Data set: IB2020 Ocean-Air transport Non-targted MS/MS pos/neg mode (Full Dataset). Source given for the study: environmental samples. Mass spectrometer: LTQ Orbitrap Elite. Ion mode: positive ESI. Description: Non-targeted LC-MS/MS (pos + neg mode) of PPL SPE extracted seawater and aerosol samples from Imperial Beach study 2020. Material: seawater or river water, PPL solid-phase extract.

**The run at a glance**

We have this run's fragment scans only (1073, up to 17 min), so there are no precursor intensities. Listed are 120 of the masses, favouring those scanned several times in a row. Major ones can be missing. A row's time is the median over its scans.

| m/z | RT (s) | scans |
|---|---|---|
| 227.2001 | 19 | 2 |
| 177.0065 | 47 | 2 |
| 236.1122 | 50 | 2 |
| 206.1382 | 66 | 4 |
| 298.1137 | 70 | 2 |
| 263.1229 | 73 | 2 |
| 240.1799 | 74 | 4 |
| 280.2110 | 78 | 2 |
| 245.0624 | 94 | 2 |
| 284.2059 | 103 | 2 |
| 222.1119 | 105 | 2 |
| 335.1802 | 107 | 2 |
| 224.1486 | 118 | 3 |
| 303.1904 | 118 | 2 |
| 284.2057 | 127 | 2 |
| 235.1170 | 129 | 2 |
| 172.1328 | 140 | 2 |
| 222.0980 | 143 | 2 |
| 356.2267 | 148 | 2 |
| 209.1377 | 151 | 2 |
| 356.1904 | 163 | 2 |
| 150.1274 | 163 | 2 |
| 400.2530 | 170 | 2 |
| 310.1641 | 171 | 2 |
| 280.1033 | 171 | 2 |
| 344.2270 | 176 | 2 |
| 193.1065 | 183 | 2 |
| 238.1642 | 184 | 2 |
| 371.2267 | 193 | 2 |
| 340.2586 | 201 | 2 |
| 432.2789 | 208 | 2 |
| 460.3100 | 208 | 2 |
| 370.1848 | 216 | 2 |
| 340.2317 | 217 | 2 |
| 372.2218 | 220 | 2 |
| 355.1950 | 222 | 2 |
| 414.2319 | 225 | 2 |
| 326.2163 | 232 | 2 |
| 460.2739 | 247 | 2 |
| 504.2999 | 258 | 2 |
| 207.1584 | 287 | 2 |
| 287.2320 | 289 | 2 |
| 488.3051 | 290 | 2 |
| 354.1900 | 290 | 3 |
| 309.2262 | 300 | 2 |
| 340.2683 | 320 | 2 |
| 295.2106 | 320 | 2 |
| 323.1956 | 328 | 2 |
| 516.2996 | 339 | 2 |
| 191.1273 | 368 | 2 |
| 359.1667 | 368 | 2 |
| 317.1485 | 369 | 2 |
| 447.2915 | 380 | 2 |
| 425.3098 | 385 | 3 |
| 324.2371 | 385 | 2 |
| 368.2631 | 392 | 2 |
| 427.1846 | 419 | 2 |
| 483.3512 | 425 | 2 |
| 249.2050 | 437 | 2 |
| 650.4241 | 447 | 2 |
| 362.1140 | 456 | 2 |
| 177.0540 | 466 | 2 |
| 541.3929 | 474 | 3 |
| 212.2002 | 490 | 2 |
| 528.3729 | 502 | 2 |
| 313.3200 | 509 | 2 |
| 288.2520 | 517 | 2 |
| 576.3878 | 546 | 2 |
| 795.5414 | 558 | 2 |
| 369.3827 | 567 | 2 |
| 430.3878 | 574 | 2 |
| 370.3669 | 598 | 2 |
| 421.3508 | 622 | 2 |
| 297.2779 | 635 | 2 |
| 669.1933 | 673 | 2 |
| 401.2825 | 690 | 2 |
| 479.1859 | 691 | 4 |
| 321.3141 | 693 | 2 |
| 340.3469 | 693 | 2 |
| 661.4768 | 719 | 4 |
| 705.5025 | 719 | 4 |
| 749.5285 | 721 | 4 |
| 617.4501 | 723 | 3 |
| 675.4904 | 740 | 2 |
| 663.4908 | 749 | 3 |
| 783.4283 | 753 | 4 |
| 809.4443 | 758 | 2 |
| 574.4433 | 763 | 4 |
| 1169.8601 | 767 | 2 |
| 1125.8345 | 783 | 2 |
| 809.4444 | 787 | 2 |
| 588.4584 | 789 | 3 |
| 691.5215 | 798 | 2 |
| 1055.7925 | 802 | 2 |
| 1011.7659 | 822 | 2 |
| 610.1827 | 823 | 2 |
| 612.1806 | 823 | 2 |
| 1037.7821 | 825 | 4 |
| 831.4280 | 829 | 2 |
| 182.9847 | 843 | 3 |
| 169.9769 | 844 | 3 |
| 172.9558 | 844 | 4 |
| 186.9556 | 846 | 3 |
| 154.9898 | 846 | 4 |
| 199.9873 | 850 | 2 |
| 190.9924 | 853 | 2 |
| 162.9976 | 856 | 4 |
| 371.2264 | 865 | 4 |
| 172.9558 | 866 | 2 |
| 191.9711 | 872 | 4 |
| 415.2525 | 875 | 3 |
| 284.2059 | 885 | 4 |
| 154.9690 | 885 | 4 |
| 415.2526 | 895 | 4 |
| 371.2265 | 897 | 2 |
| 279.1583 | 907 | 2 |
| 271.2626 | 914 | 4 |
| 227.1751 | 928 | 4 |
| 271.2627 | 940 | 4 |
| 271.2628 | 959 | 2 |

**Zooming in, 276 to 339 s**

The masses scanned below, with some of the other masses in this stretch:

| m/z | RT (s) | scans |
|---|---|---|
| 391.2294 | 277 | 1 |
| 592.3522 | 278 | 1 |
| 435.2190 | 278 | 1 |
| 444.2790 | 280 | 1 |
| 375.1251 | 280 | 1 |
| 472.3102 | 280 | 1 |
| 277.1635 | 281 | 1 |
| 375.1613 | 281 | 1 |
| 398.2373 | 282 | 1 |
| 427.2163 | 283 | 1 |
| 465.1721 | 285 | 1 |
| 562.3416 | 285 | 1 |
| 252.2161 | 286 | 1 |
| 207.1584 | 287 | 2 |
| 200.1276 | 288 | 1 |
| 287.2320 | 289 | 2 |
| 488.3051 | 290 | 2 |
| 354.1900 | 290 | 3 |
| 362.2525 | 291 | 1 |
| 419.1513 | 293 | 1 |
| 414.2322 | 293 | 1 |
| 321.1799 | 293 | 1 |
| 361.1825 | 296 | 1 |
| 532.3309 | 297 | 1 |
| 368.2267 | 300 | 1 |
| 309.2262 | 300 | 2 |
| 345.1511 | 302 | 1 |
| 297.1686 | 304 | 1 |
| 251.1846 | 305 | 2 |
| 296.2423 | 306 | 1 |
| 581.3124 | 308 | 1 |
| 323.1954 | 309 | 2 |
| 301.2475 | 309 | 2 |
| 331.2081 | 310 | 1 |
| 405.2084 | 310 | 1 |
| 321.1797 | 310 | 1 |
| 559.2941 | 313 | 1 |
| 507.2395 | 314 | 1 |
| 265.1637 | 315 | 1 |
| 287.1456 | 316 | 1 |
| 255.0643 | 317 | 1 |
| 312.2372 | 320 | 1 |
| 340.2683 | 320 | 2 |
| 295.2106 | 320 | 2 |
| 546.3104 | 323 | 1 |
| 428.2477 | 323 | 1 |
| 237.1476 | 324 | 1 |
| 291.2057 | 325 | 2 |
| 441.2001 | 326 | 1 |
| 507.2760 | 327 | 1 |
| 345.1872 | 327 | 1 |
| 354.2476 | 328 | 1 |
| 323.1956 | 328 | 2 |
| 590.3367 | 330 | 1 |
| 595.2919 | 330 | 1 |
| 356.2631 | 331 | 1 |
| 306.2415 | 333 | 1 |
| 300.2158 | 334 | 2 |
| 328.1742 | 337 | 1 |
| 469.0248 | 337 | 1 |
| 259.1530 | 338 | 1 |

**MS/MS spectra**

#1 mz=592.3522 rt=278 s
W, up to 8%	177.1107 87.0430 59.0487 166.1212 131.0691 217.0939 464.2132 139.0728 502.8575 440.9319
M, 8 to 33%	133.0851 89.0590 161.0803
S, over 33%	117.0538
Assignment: Likely COC(=O)COCCOCCOCCOCCOCCOCCOCCOCCOCCOCCOCCO (C25H50O14, [M+NH4]+). Confidence 0.73. Likely class: Carboxylic acids and derivatives.
Candidates for C25H50O14 [M+NH4]+, with the chance of each:
COC(=O)COCCOCCOCCOCCOCCOCCOCCOCCOCCOCCOCCO, p=73%
none of these, p=27%

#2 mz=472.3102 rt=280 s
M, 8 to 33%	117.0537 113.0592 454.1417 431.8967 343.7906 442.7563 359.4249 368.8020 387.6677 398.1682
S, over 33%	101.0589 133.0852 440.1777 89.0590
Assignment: C21H46NO10+; most likely C21H42O10 as [M+NH4]+. No structure assigned. A better scan would help confirm this. Confidence 0.78.
Candidates for C21H42O10 [M+NH4]+, with the chance of each:
CC(C)(C)OC(=O)CCOCCOCCOCCOCCOCCOCCOCCO, p=4%
COC(=O)CCOCCOCCOCCOCCOCCOCCOCCOC(C)C, p=4%
C=CCOCCOCCOCCOCCOCCOCCOCCOCCOCCO, p=4%
none of these, p=88%

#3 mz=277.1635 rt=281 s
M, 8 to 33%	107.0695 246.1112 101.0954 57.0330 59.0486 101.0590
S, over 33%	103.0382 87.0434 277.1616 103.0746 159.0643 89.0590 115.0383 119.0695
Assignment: Best ion formula, uncertain: C13H25O6+. Confidence 0.65.

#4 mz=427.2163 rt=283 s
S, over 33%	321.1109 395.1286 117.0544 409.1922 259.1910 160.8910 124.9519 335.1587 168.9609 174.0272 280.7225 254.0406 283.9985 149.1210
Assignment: Best ion formula, uncertain: C18H35O11+. A better scan would help confirm this.

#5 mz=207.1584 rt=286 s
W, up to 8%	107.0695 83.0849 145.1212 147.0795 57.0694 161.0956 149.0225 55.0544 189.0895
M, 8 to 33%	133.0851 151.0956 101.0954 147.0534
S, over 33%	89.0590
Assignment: Losses from the precursor: C4H8 to 151.0956. Tentatively Triethylene glycol monobutyl ether, CCCCOCCOCCOCCO (C10H22O4, [M+H]+). Confidence 0.64. Likely class: Organooxygen compounds.
Candidates for C10H22O4 [M+H]+, with the chance of each:
Triethylene glycol monobutyl ether, CCCCOCCOCCOCCO, p=64%
none of these, p=36%

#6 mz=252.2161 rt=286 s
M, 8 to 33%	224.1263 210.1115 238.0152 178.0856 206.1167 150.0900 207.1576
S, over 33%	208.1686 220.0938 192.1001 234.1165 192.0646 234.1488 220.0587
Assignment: Losses from the precursor: C2H7N to 207.1576. The ion is C12H30NO4+. A better scan would help confirm this.

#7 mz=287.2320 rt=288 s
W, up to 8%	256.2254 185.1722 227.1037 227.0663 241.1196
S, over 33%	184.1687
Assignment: Best ion formula, uncertain: C15H31N2O3+. Confidence 0.67. Likely class: Carboxylic acids and derivatives.
Candidates for C15H30N2O3 [M+H]+, with the chance of each:
carboxymethyl-dimethyl-[3-(octanoylamino)propyl]azanium, CCCCCCCC(=O)NCCC[N+](C)(C)CC(=O)[O-], p=49%
none of these, p=51%

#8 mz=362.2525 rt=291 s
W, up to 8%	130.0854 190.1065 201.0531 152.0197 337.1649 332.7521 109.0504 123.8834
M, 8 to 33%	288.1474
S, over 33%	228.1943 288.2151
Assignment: C18H36NO6+; most likely C18H35NO6 as [M+H]+. No structure assigned. A better scan would help confirm this. Confidence 0.88.
Candidates for C18H35NO6 [M+H]+, with the chance of each:
O=C(O)CNC(=O)CCCCCCCC(O)C(O)CCCCCCO (in silico), p=15%
none of these, p=85%

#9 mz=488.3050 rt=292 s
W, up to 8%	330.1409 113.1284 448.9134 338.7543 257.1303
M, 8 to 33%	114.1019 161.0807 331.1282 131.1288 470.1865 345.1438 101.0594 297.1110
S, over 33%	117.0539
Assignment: Best ion formula, uncertain: C21H46NO11+. Confidence 0.61.
Candidates for C21H42O11 [M+NH4]+, with the chance of each:
CCOCCOCCOCCOCCOCCOCCOCCOCCOCC(=O)OC, p=13%
CCOCCOCCOCCOCCOCCOCCOCCOCCOCCC(=O)O, p=8%
none of these, p=79%

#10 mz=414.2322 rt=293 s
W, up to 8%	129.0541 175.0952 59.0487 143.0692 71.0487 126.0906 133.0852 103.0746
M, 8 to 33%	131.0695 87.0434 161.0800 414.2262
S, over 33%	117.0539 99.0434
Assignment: C17H36NO10+; most likely C17H32O10 as [M+NH4]+. No structure assigned. Confidence 0.98.
Candidates for C17H32O10 [M+NH4]+, with the chance of each:
COC(=O)CCOCCOCCOCCOCCOCCOCCC(=O)O, p=22%
COC(=O)CCOCCOCCOCCOCCOCCOCC(=O)OC, p=10%
none of these, p=68%

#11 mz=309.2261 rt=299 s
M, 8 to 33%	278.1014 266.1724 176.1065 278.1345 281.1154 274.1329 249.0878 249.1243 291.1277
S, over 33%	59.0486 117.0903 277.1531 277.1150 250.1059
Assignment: By mass alone: 117.0903 C6H13O2+, 59.0486 C3H7O+.

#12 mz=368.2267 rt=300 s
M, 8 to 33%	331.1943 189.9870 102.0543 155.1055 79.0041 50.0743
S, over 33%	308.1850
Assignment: Best ion formula, uncertain: C16H34NO8+. Another ion of the same compound would help confirm this.

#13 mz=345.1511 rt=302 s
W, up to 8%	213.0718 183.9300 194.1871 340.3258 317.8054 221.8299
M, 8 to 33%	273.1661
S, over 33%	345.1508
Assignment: Best ion formula, uncertain: C14H26NaO8+. A better scan would help confirm this. Confidence 0.76.

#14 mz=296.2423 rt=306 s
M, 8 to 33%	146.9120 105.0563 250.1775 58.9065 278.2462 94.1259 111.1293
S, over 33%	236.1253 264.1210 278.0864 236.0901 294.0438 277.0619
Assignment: The ion is C14H34NO5+. A better scan would help confirm this.

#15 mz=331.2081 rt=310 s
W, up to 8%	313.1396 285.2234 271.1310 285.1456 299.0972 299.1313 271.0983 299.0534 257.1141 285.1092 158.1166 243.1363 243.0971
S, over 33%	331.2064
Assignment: The ion is C15H32NaO6+. Another ion of the same compound would help confirm this.

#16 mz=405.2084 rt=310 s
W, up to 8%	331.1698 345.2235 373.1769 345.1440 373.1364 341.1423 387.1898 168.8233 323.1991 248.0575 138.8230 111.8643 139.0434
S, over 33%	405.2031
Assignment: Best ion formula, uncertain: C17H34NaO9+. Another ion of the same compound would help confirm this.

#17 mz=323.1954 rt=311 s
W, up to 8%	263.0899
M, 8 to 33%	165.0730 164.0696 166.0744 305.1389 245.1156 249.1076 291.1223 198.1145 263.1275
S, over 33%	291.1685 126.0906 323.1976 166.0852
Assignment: Losses from the precursor: CH4O to 291.1685. The ion is C17H27N2O4+. A better scan would help confirm this. Confidence 0.94.

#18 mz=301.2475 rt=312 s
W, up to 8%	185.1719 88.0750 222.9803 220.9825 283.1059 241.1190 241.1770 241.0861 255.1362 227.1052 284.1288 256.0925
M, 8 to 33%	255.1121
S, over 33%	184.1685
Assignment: Best ion formula, uncertain: C16H33N2O3+. Confidence 0.78.

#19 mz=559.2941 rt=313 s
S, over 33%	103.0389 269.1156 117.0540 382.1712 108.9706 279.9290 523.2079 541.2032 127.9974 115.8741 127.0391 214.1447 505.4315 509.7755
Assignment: Best ion formula, uncertain: C24H47O14+. A better scan would help confirm this.

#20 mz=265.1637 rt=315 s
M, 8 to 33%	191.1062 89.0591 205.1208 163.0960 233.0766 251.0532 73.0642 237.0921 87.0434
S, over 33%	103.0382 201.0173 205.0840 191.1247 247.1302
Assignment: Best ion formula, uncertain: C12H25O6+.

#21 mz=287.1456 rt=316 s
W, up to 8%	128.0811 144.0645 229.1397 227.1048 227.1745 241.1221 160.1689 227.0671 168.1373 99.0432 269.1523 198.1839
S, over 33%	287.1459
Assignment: The ion is C12H24NaO6+. Another ion of the same compound would help confirm this.

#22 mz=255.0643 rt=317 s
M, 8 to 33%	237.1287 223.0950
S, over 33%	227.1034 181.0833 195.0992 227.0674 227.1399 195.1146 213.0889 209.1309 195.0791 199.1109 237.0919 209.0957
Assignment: Reads as calcium adduct ion (CaC9H15N2O4+). Confidence 0.50.

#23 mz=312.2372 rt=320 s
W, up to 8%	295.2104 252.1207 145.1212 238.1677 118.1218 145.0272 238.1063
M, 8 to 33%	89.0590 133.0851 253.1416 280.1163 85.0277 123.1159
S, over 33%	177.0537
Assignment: C14H34NO6+; most likely C14H30O6 as [M+NH4]+. No structure assigned.

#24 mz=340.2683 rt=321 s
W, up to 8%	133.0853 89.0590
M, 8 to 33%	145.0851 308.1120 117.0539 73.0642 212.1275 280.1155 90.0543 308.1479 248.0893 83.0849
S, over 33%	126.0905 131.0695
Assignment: The ion is C16H38NO6+. Confidence 0.91. Likely class: Organooxygen compounds. A better scan would help confirm this.

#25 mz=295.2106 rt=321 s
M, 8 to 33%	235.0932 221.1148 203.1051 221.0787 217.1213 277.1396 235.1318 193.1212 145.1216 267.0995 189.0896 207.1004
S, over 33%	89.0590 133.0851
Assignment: Elutes with scan 23, and the two masses fit one molecule, C14H30O6, as [M+NH4]+ there and [M+H]+ here. [M+H]+ of C14H30O6; a weak lead is 2-[2-[2-[2-(2-butoxyethoxy)ethoxy]ethoxy]ethoxy]ethanol, CCCCOCCOCCOCCOCCOCCO or something close to it.

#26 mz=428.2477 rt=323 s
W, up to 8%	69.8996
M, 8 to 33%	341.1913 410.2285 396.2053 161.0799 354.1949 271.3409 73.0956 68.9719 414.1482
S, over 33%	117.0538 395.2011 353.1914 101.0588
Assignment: The ion is C18H38NO10+. A better scan would help confirm this.

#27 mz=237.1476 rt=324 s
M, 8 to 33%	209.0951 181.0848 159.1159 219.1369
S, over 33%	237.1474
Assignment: Losses from the precursor: H2O to 219.1369, C4H8 to 181.0848. The ion is C14H21O3+. Confidence 0.99.

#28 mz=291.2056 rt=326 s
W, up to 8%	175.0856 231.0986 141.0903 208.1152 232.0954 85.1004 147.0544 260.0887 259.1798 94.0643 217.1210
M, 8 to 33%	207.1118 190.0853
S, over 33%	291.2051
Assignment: C17H27N2O2+; most likely C17H26N2O2 as [M+H]+. No structure assigned. Confidence 0.86.

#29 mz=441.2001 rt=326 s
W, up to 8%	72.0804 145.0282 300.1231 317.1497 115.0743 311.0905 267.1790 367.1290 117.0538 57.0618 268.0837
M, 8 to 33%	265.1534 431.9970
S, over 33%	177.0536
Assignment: C24H29N2O6+; most likely C24H28N2O6 as [M+H]+. No structure assigned. Confidence 0.97. Likely class: Cinnamic acids and derivatives.

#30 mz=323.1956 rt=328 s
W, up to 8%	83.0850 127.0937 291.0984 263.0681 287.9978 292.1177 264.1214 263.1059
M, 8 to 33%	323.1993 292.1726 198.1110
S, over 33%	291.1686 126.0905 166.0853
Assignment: Losses from the precursor: CH4O to 291.1686. C17H27N2O4+; most likely C17H26N2O4 as [M+H]+. No structure assigned. Confidence 0.74.

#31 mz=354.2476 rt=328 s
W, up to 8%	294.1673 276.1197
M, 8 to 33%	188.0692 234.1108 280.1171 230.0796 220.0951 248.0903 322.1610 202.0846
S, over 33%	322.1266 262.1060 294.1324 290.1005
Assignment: Best ion formula, uncertain: C16H36NO7+. A better scan would help confirm this. Some main peaks are unassigned, so the spectrum may be mixed.

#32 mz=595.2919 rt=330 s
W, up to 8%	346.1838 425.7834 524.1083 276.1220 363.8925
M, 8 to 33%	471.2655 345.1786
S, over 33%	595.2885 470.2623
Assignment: The ion is C25H48NaO14+. Another ion of the same compound would help confirm this.

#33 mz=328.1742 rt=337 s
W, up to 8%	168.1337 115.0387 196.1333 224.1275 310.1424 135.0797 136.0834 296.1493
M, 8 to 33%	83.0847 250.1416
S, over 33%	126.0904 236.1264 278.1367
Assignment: The ion is C16H26NO6+. Confidence 0.96.

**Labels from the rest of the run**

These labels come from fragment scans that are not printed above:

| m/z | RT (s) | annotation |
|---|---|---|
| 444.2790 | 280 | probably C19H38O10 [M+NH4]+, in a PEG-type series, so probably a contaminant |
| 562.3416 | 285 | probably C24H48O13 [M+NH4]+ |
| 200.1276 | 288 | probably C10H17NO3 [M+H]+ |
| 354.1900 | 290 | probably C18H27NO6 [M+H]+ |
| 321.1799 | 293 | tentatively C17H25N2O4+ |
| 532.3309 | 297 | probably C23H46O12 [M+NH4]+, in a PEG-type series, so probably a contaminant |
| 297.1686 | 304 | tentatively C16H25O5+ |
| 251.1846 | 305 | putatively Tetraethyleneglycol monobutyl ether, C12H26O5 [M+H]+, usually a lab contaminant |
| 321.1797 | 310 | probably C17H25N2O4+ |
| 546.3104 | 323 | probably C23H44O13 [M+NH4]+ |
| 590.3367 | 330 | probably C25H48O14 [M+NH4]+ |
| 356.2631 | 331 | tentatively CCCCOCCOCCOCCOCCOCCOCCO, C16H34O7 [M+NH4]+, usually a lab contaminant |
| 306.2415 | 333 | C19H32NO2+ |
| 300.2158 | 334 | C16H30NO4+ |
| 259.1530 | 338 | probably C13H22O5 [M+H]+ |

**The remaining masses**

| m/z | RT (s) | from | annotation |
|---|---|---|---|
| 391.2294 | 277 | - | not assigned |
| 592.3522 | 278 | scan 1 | likely COC(=O)COCCOCCOCCOCCOCCOCCOCCOCCOCCOCCOCCO, C25H50O14 [M+NH4]+, usually a lab contaminant |
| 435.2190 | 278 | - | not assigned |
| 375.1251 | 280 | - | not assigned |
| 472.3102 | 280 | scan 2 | probably C21H42O10 [M+NH4]+ |
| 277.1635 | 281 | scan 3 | tentatively C13H25O6+ |
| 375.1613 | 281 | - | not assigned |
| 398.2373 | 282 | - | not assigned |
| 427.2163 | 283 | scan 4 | tentatively C18H35O11+ |
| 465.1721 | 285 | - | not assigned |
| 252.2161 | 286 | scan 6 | probably C12H30NO4+ |
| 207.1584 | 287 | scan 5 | tentatively Triethylene glycol monobutyl ether, C10H22O4 [M+H]+, usually a lab contaminant |
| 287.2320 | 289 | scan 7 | tentatively C15H31N2O3+ |
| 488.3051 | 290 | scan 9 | tentatively C21H46NO11+, in a PEG-type series, so probably a contaminant |
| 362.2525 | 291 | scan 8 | probably C18H35NO6 [M+H]+ |
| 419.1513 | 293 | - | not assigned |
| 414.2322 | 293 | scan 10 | probably C17H32O10 [M+NH4]+ |
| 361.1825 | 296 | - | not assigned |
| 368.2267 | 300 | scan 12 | tentatively C16H34NO8+ |
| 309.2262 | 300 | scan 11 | not assigned |
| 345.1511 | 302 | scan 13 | tentatively C14H26NaO8+ |
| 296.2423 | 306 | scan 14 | probably C14H34NO5+ |
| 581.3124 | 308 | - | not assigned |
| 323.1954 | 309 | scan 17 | probably C17H27N2O4+ |
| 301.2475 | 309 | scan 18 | tentatively C16H33N2O3+ |
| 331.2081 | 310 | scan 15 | probably C15H32NaO6+ |
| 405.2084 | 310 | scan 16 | tentatively C17H34NaO9+ |
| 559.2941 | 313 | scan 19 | tentatively C24H47O14+ |
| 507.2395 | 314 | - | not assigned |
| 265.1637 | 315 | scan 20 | tentatively C12H25O6+ |
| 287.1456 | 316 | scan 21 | probably C12H24NaO6+ |
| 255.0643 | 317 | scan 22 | probably a calcium adduct ion |
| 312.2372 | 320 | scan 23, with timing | probably [M+NH4]+ of the molecule that gives 295.2106 (C14H30O6), usually a lab contaminant |
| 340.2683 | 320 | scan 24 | probably C16H38NO6+ |
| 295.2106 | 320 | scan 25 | tentatively 2-[2-[2-[2-(2-butoxyethoxy)ethoxy]ethoxy]ethoxy]ethanol or an isomer, C14H30O6 [M+H]+, usually a lab contaminant |
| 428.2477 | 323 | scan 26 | probably C18H38NO10+ |
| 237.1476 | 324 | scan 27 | C14H21O3+ |
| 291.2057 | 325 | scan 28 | probably C17H26N2O2 [M+H]+ |
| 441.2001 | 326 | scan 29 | probably C24H28N2O6 [M+H]+ |
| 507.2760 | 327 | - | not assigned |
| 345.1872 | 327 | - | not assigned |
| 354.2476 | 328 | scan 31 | tentatively C16H36NO7+ (the spectrum may be mixed) |
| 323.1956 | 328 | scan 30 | probably C17H26N2O4 [M+H]+ |
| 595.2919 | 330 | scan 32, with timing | probably [M+Na]+ of the molecule that gives 590.3367 (C25H48O14) |
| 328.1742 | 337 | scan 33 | C16H26NO6+ |
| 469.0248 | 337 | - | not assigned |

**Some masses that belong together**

- At 320 s, 2 masses probably come from one molecule, tentatively 2-[2-[2-[2-(2-butoxyethoxy)ethoxy]ethoxy]ethoxy]ethanol or an isomer (C14H30O6), usually a lab contaminant: 295.2106 [M+H]+ and 312.2372 [M+NH4]+.
- At 330 s, 2 masses probably come from one molecule, C25H48O14: 590.3367 [M+NH4]+ and 595.2919 [M+Na]+.